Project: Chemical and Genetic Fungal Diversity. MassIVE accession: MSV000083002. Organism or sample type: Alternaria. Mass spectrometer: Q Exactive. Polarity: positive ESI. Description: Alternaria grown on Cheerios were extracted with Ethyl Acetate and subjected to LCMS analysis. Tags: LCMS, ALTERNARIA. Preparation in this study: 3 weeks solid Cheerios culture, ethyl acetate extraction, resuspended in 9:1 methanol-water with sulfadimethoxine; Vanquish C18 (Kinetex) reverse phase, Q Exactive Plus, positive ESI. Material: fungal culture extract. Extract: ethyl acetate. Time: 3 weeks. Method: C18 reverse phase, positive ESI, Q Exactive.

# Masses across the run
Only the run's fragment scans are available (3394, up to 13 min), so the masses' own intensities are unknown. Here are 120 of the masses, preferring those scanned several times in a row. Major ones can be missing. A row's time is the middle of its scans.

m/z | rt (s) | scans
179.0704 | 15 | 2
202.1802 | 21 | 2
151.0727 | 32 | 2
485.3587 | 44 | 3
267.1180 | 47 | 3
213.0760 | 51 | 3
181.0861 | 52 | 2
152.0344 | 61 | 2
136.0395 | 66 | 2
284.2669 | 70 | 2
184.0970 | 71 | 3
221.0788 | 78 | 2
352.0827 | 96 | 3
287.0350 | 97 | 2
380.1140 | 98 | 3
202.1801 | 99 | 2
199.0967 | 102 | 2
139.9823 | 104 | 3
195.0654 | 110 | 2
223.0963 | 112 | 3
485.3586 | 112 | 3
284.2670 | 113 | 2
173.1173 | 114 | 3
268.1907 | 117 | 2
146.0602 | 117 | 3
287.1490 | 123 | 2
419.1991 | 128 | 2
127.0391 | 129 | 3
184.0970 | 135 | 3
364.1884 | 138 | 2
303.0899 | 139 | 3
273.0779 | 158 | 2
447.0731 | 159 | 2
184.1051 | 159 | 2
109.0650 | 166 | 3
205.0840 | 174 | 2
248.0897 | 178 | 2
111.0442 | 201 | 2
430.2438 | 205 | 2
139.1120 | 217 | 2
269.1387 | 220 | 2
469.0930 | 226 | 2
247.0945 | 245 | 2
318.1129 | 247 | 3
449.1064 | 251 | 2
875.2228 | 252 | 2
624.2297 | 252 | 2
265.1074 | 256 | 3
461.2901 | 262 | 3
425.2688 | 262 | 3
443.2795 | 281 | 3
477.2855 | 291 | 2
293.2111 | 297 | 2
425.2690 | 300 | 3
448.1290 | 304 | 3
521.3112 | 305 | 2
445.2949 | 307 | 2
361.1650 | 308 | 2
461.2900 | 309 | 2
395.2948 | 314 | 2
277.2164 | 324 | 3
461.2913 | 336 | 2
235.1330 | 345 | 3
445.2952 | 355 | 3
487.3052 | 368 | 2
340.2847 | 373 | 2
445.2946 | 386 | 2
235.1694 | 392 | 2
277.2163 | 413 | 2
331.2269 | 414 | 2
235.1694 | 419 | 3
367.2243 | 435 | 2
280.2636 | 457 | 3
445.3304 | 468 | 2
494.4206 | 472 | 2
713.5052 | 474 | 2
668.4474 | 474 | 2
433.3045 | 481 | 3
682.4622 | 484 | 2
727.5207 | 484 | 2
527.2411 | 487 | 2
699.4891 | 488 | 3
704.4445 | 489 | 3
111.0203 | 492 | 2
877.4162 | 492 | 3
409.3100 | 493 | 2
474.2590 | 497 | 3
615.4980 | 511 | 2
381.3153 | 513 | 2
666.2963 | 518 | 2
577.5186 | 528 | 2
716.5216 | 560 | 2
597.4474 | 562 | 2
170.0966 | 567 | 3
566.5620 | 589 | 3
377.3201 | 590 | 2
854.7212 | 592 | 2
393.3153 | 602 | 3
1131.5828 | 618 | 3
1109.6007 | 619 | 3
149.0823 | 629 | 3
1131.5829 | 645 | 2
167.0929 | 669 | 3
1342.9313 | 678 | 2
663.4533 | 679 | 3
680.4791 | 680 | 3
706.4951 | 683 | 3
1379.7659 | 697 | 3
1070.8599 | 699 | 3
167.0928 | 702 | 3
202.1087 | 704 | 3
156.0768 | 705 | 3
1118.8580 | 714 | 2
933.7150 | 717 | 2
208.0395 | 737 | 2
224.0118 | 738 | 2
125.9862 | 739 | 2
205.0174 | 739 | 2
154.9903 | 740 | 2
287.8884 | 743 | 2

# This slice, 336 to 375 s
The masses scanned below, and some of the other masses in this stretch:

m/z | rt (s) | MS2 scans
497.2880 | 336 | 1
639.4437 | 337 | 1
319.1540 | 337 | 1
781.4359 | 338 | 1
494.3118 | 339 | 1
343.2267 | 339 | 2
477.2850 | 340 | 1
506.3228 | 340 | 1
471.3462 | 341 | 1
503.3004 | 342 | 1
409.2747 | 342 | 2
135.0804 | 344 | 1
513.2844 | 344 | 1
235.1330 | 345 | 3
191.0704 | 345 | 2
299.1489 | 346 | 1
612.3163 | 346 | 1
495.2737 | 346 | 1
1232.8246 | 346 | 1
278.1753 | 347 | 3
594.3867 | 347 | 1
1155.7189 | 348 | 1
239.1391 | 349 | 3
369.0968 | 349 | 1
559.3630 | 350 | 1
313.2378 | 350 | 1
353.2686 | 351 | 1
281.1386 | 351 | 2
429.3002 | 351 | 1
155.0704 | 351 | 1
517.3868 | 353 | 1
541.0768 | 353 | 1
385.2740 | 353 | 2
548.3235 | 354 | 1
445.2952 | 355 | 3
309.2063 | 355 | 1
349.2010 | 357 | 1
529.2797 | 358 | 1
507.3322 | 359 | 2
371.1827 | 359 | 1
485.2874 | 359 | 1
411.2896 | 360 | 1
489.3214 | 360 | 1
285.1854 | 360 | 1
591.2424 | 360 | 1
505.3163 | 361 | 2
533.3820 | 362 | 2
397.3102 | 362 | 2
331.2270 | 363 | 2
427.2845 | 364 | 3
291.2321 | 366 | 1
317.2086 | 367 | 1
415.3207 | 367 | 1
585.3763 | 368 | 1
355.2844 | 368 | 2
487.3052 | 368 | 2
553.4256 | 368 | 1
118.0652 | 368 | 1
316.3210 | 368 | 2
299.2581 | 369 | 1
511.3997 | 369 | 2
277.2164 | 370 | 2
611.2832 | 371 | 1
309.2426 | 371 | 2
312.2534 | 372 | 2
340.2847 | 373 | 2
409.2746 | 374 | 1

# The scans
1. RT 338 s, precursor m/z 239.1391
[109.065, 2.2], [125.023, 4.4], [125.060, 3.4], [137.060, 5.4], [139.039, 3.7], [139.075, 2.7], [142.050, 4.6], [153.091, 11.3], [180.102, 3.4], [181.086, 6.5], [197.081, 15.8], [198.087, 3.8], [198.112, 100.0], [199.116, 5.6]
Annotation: Best ion formula, uncertain: C12H19N2O3+.
Peak assignments: m/z 125.023 C6H5O3+; m/z 137.060 C8H9O2+; m/z 142.050 C6H8NO3+ loss of C6H11N; m/z 153.091 C9H13O2+ loss of C3H6N2O; m/z 181.086 C10H13O3+ loss of C2H6N2; m/z 198.112 C10H16NO3+ loss of C2H3N

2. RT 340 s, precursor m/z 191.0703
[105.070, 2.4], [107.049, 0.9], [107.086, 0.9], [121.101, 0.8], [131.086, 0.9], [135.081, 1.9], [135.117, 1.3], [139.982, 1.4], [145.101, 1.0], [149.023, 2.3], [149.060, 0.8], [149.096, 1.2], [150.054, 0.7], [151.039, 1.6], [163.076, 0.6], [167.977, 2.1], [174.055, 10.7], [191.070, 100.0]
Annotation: Best ion formula, uncertain: C11H11O3+. This scan alone may not settle the call.

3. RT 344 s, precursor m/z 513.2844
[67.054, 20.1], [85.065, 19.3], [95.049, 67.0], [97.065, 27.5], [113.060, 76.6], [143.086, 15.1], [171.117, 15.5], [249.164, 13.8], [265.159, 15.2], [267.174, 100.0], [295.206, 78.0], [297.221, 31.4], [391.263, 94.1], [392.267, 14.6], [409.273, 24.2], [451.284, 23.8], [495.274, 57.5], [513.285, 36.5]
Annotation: Ion formula C30H41O7+; adduct and structure open.
Peak assignments: m/z 67.054 C5H7+; m/z 85.065 C5H9O+; m/z 95.049 C6H7O+; m/z 97.065 C6H9O+; m/z 113.060 C6H9O2+; m/z 143.086 C11H11+; m/z 171.117 C13H15+; m/z 249.164 C19H21+; m/z 265.159 C19H21O+; m/z 267.174 C19H23O+; m/z 295.206 C21H27O+; m/z 297.221 C21H29O+; m/z 391.263 C27H35O2+; m/z 409.273 C27H37O3+; m/z 451.284 C29H39O4+ loss of CH2O3; m/z 495.274 C30H39O6+ loss of H2O; m/z 513.285 C30H41O7+ precursor

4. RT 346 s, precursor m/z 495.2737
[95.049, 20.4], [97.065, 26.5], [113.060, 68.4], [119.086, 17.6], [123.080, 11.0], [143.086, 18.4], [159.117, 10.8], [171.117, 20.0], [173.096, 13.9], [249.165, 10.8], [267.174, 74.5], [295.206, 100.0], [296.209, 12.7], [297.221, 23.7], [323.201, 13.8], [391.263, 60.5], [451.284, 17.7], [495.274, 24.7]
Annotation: Formula candidates: C30H39O6+, score 0.86. If C30H39O6+: assigned product ions: 451.284 C29H39O4+, 391.263 C27H35O2+, 323.201 C22H27O2+, 297.221 C21H29O+, 295.206 C21H27O+, 267.174 C19H23O+, 249.165 C19H21+, 173.096 C12H13O+, 171.117 C13H15+, 159.117 C12H15+, 143.086 C11H11+, 123.080 C8H11O+, 119.086 C9H11+, 113.060 C6H9O2+, 97.065 C6H9O+, 95.049 C6H7O+. Precursor loses CO2 to 451.284.

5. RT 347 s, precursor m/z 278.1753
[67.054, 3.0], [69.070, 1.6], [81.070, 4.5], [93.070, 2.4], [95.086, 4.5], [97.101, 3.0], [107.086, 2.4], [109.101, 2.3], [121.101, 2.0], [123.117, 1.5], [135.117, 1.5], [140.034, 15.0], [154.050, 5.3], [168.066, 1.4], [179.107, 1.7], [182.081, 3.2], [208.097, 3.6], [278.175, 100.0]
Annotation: C16H24NO3+; most likely C16H23NO3 as [M+H]+. No structure assigned.
Structure candidates for C16H23NO3 [M+H]+, most likely first: Cordypyridone B, C=CC1(C)CC(C)CC(C)C1c1c(O)ccn(O)c1=O: 0.33; CC1CC(C)C2c3c(ccn(O)c3=O)OC(C)C2(C)C1: 0.16; C=CCC1CC(C)CC(C)C1c1c(O)ccn(O)c1=O: 0.12; Hypocrellutin A, CC1CC(C)C2c3c(ccn(O)c3=O)OC(C)(C1)C2C: 0.10; something else: 0.29
Peak assignments: m/z 67.054 C5H7+; m/z 69.070 C5H9+; m/z 81.070 C6H9+; m/z 93.070 C7H9+; m/z 95.086 C7H11+; m/z 97.101 C7H13+; m/z 107.086 C8H11+; m/z 109.101 C8H13+; m/z 121.101 C9H13+; m/z 123.117 C9H15+; m/z 135.117 C10H15+; m/z 140.034 C6H6NO3+; m/z 154.050 C7H8NO3+; m/z 168.066 C8H10NO3+; m/z 179.107 C11H15O2+ loss of C5H9NO; m/z 182.081 C9H12NO3+ loss of C7H12; m/z 208.097 C11H14NO3+ loss of C5H10; m/z 278.175 C16H24NO3+ precursor

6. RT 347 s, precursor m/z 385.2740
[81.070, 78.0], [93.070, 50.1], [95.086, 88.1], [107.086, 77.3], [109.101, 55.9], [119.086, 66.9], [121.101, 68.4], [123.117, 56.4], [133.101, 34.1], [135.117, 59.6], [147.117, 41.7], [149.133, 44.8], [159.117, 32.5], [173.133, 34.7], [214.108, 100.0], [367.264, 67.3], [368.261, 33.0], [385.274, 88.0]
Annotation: Ion formula C25H37O3+; adduct and structure open.
Peak assignments: m/z 81.070 C6H9+; m/z 93.070 C7H9+; m/z 95.086 C7H11+; m/z 107.086 C8H11+; m/z 109.101 C8H13+; m/z 119.086 C9H11+; m/z 121.101 C9H13+; m/z 123.117 C9H15+; m/z 133.101 C10H13+; m/z 135.117 C10H15+; m/z 147.117 C11H15+; m/z 149.133 C11H17+; m/z 159.117 C12H15+; m/z 173.133 C13H17+; m/z 367.264 C25H35O2+ loss of H2O; m/z 385.274 C25H37O3+ precursor

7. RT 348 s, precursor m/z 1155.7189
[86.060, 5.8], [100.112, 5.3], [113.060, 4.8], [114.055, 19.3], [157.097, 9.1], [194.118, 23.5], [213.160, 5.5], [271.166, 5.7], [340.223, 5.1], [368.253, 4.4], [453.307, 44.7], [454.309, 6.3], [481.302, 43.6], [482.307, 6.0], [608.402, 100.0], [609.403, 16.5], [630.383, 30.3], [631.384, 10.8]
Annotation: Low-mass fragments fit 157.097 C7H13N2O2+, 114.055 C5H8NO2+, 100.112 C6H14N+, 86.060 C4H8NO+.

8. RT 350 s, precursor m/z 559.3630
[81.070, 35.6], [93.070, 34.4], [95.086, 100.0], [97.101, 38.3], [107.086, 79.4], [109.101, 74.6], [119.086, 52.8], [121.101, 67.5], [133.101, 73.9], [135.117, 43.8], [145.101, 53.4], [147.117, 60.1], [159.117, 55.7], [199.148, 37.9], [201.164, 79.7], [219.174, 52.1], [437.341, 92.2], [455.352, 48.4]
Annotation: Best ion formula, uncertain: C33H51O7+.
Peak assignments: m/z 81.070 C6H9+; m/z 93.070 C7H9+; m/z 95.086 C7H11+; m/z 97.101 C7H13+; m/z 107.086 C8H11+; m/z 109.101 C8H13+; m/z 119.086 C9H11+; m/z 121.101 C9H13+; m/z 133.101 C10H13+; m/z 135.117 C10H15+; m/z 145.101 C11H13+; m/z 147.117 C11H15+; m/z 159.117 C12H15+; m/z 199.148 C15H19+; m/z 201.164 C15H21+; m/z 219.174 C15H23O+; m/z 437.341 C30H45O2+; m/z 455.352 C30H47O3+

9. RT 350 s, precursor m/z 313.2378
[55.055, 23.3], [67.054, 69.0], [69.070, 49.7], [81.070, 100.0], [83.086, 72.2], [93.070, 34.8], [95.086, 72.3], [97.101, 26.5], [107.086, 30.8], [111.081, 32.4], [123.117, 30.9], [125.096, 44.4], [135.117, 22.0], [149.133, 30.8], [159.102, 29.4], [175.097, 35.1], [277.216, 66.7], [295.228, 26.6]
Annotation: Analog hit: FA 18:2;O | [M+H]+ | delta +15.9949 | +O. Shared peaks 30, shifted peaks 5. That gives C18H32O4 ([M+H]+). Probably an extra oxygen (hydroxylated or oxidized form); the site is not known. The formula is firmer than the structure.
Peak assignments: m/z 55.055 C4H7+; m/z 67.054 C5H7+; m/z 69.070 C5H9+; m/z 81.070 C6H9+; m/z 83.086 C6H11+; m/z 93.070 C7H9+; m/z 95.086 C7H11+; m/z 97.101 C7H13+; m/z 107.086 C8H11+; m/z 111.081 C7H11O+; m/z 123.117 C9H15+; m/z 125.096 C8H13O+; m/z 135.117 C10H15+; m/z 149.133 C11H17+; m/z 277.216 C18H29O2+ loss of 2 H2O

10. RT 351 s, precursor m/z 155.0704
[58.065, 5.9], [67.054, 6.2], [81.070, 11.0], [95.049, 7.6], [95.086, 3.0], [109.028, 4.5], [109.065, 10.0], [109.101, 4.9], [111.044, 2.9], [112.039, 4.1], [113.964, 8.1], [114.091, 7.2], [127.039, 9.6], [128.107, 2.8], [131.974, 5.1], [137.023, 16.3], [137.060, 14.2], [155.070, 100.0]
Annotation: C8H11O3+; most likely C8H10O3 as [M+H]+. No structure assigned.
Peak assignments: m/z 67.054 C5H7+ loss of C3H4O3; m/z 81.070 C6H9+ loss of C2H2O3; m/z 95.049 C6H7O+ loss of C2H4O2; m/z 109.028 C6H5O2+ loss of C2H6O; m/z 109.065 C7H9O+ loss of CH2O2; m/z 111.044 C6H7O2+ loss of C2H4O; m/z 127.039 C6H7O3+ loss of C2H4; m/z 137.060 C8H9O2+ loss of H2O; m/z 155.070 C8H11O3+ precursor

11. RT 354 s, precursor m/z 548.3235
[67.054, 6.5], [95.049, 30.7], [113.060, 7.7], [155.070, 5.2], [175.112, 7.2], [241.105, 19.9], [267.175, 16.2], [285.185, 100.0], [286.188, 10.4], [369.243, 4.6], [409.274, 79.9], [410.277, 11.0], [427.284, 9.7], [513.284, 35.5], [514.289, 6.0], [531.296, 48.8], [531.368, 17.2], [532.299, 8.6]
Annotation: Formula candidates: C30H46NO8+, score 0.25. Precursor loses NH3 to 531.296. Low-mass fragments fit 155.070 C8H11O3+, 113.060 C6H9O2+, 95.049 C6H7O+, 67.054 C5H7+.

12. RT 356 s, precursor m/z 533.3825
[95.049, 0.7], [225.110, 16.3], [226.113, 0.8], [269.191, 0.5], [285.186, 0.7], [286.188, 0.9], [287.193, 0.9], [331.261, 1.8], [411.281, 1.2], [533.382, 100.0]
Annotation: C30H54NaO6+; most likely C30H54O6 as [M+Na]+. No structure assigned.
Peak assignments: m/z 95.049 C6H7O+; m/z 225.110 C10H18NaO4+; m/z 331.261 C20H36NaO2+; m/z 533.382 C30H54NaO6+ precursor

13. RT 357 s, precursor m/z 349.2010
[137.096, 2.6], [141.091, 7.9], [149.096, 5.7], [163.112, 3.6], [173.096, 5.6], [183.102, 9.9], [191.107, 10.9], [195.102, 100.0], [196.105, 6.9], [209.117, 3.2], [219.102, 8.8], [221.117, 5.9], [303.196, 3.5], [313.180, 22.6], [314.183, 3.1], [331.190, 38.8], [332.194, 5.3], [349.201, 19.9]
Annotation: Ion formula C20H29O5+; adduct and structure open.
Peak assignments: m/z 141.091 C8H13O2+; m/z 149.096 C10H13O+; m/z 173.096 C12H13O+; m/z 183.102 C10H15O3+; m/z 191.107 C12H15O2+; m/z 195.102 C11H15O3+; m/z 219.102 C13H15O3+; m/z 221.117 C13H17O3+; m/z 313.180 C20H25O3+ loss of 2 H2O; m/z 331.190 C20H27O4+ loss of H2O; m/z 349.201 C20H29O5+ precursor

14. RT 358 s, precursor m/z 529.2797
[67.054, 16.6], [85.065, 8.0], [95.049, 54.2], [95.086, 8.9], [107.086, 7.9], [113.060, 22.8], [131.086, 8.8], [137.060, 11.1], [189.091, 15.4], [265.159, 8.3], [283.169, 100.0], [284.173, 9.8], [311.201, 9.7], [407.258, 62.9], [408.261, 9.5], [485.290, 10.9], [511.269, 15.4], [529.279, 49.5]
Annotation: Ion formula C30H41O8+; adduct and structure open. Class: Steroids and steroid derivatives.
Peak assignments: m/z 67.054 C5H7+; m/z 85.065 C5H9O+; m/z 95.049 C6H7O+; m/z 95.086 C7H11+; m/z 107.086 C8H11+; m/z 113.060 C6H9O2+; m/z 131.086 C10H11+; m/z 137.060 C8H9O2+; m/z 189.091 C12H13O2+; m/z 265.159 C19H21O+; m/z 283.169 C19H23O2+; m/z 311.201 C21H27O2+; m/z 407.258 C27H35O3+; m/z 485.290 C29H41O6+ loss of CO2; m/z 511.269 C30H39O7+ loss of H2O; m/z 529.279 C30H41O8+ precursor

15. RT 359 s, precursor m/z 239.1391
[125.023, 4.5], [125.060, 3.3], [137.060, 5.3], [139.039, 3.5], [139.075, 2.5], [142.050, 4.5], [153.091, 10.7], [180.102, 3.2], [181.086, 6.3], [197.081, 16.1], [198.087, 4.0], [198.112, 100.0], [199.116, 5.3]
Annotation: Best ion formula, uncertain: C12H19N2O3+.
Peak assignments: m/z 125.023 C6H5O3+; m/z 137.060 C8H9O2+; m/z 142.050 C6H8NO3+ loss of C6H11N; m/z 153.091 C9H13O2+ loss of C3H6N2O; m/z 181.086 C10H13O3+ loss of C2H6N2; m/z 198.112 C10H16NO3+ loss of C2H3N

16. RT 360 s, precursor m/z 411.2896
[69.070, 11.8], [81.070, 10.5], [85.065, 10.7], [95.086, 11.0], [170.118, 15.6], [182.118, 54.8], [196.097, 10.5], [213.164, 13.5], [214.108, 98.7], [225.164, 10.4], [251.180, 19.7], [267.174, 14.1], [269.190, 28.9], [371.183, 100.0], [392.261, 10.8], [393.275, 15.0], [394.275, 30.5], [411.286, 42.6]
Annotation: Ion formula C27H39O3+; adduct and structure open. This scan alone may not settle the call. Some main peaks are unassigned, so the spectrum may be mixed.

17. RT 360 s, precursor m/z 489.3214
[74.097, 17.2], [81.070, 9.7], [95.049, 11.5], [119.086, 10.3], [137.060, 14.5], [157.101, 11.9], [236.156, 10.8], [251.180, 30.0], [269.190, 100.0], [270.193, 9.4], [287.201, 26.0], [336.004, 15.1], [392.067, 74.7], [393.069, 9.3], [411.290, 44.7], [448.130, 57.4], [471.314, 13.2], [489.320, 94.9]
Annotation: C29H45O6+; most likely C29H44O6 as [M+H]+. No structure assigned. Class: Steroids and steroid derivatives.
Structure candidates for C29H44O6 [M+H]+, most likely first: CC(=O)OC1CC(C)COC12OC1CC3C4CC(=O)C5CC(O)CCC5(C)C4CCC3(C)C1C2C: 0.12; something else: 0.88
Peak assignments: m/z 81.070 C6H9+; m/z 95.049 C6H7O+; m/z 119.086 C9H11+; m/z 137.060 C8H9O2+; m/z 157.101 C12H13+; m/z 236.156 C18H20+•; m/z 251.180 C19H23+; m/z 269.190 C19H25O+; m/z 287.201 C19H27O2+; m/z 411.290 C27H39O3+ loss of C2H6O3; m/z 489.320 C29H45O6+ precursor

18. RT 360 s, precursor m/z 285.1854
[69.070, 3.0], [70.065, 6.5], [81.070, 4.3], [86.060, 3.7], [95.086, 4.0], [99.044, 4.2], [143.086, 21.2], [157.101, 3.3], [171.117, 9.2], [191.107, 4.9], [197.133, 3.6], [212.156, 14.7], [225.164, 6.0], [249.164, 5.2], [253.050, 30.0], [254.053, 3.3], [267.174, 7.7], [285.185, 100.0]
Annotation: Precursor loses H2O to 267.174, 2 H2O to 249.164, C2H4O2 to 225.164. Low-mass fragments fit 171.117 C13H15+, 157.101 C12H13+, 143.086 C11H11+, 99.044 C5H7O2+, 95.086 C7H11+, 81.070 C6H9+, 70.065 C4H8N+, 69.070 C5H9+. Commonly read as 70.065 (proline immonium), though other structures fit.

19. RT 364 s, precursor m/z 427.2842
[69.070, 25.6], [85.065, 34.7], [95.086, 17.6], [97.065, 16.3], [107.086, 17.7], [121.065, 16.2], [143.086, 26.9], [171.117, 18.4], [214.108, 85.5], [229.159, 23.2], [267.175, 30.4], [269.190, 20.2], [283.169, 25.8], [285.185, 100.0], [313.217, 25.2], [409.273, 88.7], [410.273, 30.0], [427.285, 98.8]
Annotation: Ion formula C27H39O4+; adduct and structure open. This scan alone may not settle the call.
Peak assignments: m/z 69.070 C5H9+; m/z 85.065 C5H9O+; m/z 95.086 C7H11+; m/z 97.065 C6H9O+; m/z 107.086 C8H11+; m/z 121.065 C8H9O+; m/z 143.086 C11H11+; m/z 171.117 C13H15+; m/z 229.159 C16H21O+; m/z 267.175 C19H23O+; m/z 269.190 C19H25O+; m/z 283.169 C19H23O2+; m/z 285.185 C19H25O2+; m/z 313.217 C21H29O2+; m/z 409.273 C27H37O3+ loss of H2O; m/z 427.285 C27H39O4+ precursor

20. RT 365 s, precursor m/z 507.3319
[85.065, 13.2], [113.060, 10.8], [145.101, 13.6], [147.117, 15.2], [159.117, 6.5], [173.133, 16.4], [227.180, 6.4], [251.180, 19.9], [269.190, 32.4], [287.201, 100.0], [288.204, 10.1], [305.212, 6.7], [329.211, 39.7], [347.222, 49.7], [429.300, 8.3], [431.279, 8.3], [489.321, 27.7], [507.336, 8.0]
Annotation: Ion formula C29H47O7+; adduct and structure open.
Peak assignments: m/z 85.065 C5H9O+; m/z 113.060 C6H9O2+; m/z 145.101 C11H13+; m/z 147.117 C11H15+; m/z 159.117 C12H15+; m/z 173.133 C13H17+; m/z 227.180 C17H23+; m/z 251.180 C19H23+; m/z 269.190 C19H25O+; m/z 287.201 C19H27O2+; m/z 305.212 C19H29O3+; m/z 329.211 C21H29O3+; m/z 347.222 C21H31O4+; m/z 429.300 C27H41O4+ loss of C2H6O3; m/z 431.279 C26H39O5+ loss of C3H8O2; m/z 489.321 C29H45O6+ loss of H2O; m/z 507.336 C29H47O7+ precursor

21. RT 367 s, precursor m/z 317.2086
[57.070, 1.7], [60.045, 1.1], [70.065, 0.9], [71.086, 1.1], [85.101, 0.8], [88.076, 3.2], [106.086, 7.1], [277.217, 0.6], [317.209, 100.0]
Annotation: Low-mass fragments fit 106.086 C4H12NO2+, 88.076 C4H10NO+, 85.101 C6H13+, 71.086 C5H11+, 70.065 C4H8N+, 60.045 C2H6NO+, 57.070 C4H9+.

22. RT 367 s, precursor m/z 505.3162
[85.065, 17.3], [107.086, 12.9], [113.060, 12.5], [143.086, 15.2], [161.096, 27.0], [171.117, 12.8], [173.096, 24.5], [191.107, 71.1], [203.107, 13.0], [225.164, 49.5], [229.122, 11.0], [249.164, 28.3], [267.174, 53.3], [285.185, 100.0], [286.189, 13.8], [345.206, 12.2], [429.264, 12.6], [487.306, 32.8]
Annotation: Ion formula C29H45O7+; adduct and structure open.
Peak assignments: m/z 85.065 C5H9O+; m/z 107.086 C8H11+; m/z 113.060 C6H9O2+; m/z 143.086 C11H11+; m/z 161.096 C11H13O+; m/z 171.117 C13H15+; m/z 173.096 C12H13O+; m/z 191.107 C12H15O2+; m/z 203.107 C13H15O2+; m/z 225.164 C17H21+; m/z 229.122 C15H17O2+; m/z 249.164 C19H21+; m/z 267.174 C19H23O+; m/z 285.185 C19H25O2+; m/z 345.206 C21H29O4+; m/z 429.264 C26H37O5+ loss of C3H8O2; m/z 487.306 C29H43O6+ loss of H2O

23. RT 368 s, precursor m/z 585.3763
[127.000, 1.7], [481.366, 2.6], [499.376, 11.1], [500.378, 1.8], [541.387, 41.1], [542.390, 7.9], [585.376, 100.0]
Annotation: C33H54NaO7+; most likely C33H54O7 as [M+Na]+. No structure assigned.
Peak assignments: m/z 127.000 C3H4NaO4+; m/z 481.366 C30H50NaO3+; m/z 499.376 C30H52NaO4+ loss of C3H2O3; m/z 541.387 C32H54NaO5+ loss of CO2; m/z 585.376 C33H54NaO7+ precursor

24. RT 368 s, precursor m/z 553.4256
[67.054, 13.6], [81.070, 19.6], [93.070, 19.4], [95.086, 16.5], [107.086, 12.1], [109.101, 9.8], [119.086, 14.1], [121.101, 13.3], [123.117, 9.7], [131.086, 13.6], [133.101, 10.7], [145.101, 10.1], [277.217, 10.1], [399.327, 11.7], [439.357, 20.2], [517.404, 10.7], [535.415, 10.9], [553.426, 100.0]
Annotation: Ion formula C36H57O4+; adduct and structure open.
Peak assignments: m/z 67.054 C5H7+; m/z 81.070 C6H9+; m/z 93.070 C7H9+; m/z 95.086 C7H11+; m/z 107.086 C8H11+; m/z 109.101 C8H13+; m/z 119.086 C9H11+; m/z 121.101 C9H13+; m/z 123.117 C9H15+; m/z 131.086 C10H11+; m/z 133.101 C10H13+; m/z 145.101 C11H13+; m/z 277.217 C18H29O2+; m/z 399.327 C27H43O2+; m/z 439.357 C30H47O2+; m/z 517.404 C36H53O2+ loss of 2 H2O; m/z 535.415 C36H55O3+ loss of H2O; m/z 553.426 C36H57O4+ precursor

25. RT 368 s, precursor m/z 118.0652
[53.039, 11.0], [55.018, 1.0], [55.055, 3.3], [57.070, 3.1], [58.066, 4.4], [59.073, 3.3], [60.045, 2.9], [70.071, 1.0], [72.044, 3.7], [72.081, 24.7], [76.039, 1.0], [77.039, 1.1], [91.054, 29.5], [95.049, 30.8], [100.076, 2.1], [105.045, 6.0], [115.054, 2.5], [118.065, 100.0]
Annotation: Best ion formula, uncertain: C8H8N+.

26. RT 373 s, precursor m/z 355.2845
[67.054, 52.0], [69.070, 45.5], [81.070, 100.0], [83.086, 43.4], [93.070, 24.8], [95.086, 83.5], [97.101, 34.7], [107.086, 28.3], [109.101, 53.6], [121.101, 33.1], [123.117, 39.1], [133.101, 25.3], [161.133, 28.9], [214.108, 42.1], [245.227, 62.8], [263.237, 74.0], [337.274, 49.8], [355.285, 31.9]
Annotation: C21H39O4+; most likely C21H38O4 as [M+H]+. No structure assigned.
Peak assignments: m/z 67.054 C5H7+; m/z 69.070 C5H9+; m/z 81.070 C6H9+; m/z 83.086 C6H11+; m/z 93.070 C7H9+; m/z 95.086 C7H11+; m/z 97.101 C7H13+; m/z 107.086 C8H11+; m/z 109.101 C8H13+; m/z 121.101 C9H13+; m/z 123.117 C9H15+; m/z 133.101 C10H13+; m/z 161.133 C12H17+; m/z 245.227 C18H29+; m/z 263.237 C18H31O+ loss of C3H8O3; m/z 337.274 C21H37O3+ loss of H2O; m/z 355.285 C21H39O4+ precursor

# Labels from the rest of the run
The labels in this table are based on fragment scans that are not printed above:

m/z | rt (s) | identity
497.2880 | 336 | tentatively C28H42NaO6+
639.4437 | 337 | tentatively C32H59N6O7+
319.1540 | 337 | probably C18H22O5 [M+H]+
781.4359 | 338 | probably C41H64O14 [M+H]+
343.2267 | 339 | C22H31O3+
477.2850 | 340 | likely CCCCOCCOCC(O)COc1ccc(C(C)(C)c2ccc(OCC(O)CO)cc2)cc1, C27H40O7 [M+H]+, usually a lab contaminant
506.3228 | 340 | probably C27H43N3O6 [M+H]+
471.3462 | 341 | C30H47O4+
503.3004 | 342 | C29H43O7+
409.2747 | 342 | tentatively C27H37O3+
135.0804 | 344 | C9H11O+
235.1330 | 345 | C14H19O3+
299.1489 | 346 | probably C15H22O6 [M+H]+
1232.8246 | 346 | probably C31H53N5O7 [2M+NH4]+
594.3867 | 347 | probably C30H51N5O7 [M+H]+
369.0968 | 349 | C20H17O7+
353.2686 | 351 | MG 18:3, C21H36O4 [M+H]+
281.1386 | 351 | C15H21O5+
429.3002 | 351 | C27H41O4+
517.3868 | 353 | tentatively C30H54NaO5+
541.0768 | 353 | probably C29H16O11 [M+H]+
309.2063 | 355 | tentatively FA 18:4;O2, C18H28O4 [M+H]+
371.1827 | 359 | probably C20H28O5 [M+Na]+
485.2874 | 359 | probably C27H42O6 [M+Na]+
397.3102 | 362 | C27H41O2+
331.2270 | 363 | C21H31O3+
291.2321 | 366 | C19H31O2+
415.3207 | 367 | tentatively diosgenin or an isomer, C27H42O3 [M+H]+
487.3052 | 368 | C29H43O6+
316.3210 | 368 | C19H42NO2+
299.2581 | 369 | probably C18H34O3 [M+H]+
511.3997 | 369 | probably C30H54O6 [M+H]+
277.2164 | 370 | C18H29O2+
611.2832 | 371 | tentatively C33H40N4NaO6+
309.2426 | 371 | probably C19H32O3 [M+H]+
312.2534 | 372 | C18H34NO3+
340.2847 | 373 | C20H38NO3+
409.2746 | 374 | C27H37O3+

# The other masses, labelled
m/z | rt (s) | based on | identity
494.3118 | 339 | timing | probably [M+NH4]+ of the molecule that gives 477.2850 (C27H40O7), usually a lab contaminant
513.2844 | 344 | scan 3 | C30H41O7+
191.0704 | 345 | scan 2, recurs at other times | tentatively C11H11O3+ (perhaps background, or a peak's tail)
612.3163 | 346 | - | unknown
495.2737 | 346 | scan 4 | unknown
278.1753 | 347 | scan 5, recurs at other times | probably C16H23NO3 [M+H]+ (perhaps background, or a peak's tail)
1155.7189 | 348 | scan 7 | unknown
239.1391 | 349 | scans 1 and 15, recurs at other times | tentatively C12H19N2O3+ (perhaps background, or a peak's tail)
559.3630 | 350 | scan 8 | tentatively C33H51O7+
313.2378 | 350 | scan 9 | probably C18H32O4 [M+H]+
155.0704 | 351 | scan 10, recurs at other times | probably C8H10O3 [M+H]+ (perhaps background, or a peak's tail)
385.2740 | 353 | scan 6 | C25H37O3+
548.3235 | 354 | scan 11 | unknown
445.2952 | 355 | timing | probably [M+H-H2O]+ of the molecule that gives 485.2874 (C27H42O6)
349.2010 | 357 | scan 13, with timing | probably [M+H]+ of the molecule that gives 371.1827 (C20H28O5)
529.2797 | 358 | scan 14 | C30H41O8+
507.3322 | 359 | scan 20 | C29H47O7+
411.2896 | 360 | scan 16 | probably C27H39O3+ (the spectrum may be mixed)
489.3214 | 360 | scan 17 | probably C29H44O6 [M+H]+
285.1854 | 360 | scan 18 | unknown
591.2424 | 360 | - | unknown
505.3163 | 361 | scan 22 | C29H45O7+
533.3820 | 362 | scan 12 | probably C30H54O6 [M+Na]+
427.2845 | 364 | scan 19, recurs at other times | probably C27H39O4+ (perhaps background, or a peak's tail)
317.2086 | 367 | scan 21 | unknown
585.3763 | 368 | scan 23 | probably C33H54O7 [M+Na]+
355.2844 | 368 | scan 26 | probably C21H38O4 [M+H]+
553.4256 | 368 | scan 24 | C36H57O4+
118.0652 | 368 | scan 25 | tentatively C8H8N+

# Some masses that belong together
- At 340 s, 2 masses probably come from one molecule, likely CCCCOCCOCC(O)COc1ccc(C(C)(C)c2ccc(OCC(O)CO)cc2)cc1 (C27H40O7), usually a lab contaminant: 477.2850 [M+H]+ and 494.3118 [M+NH4]+.
- At 359 s, 2 masses probably come from one molecule, C20H28O5: 371.1827 [M+Na]+ and 349.2010 [M+H]+.
- At 359 s, 2 masses probably come from one molecule, C27H42O6: 485.2874 [M+Na]+ and 445.2952 [M+H-H2O]+.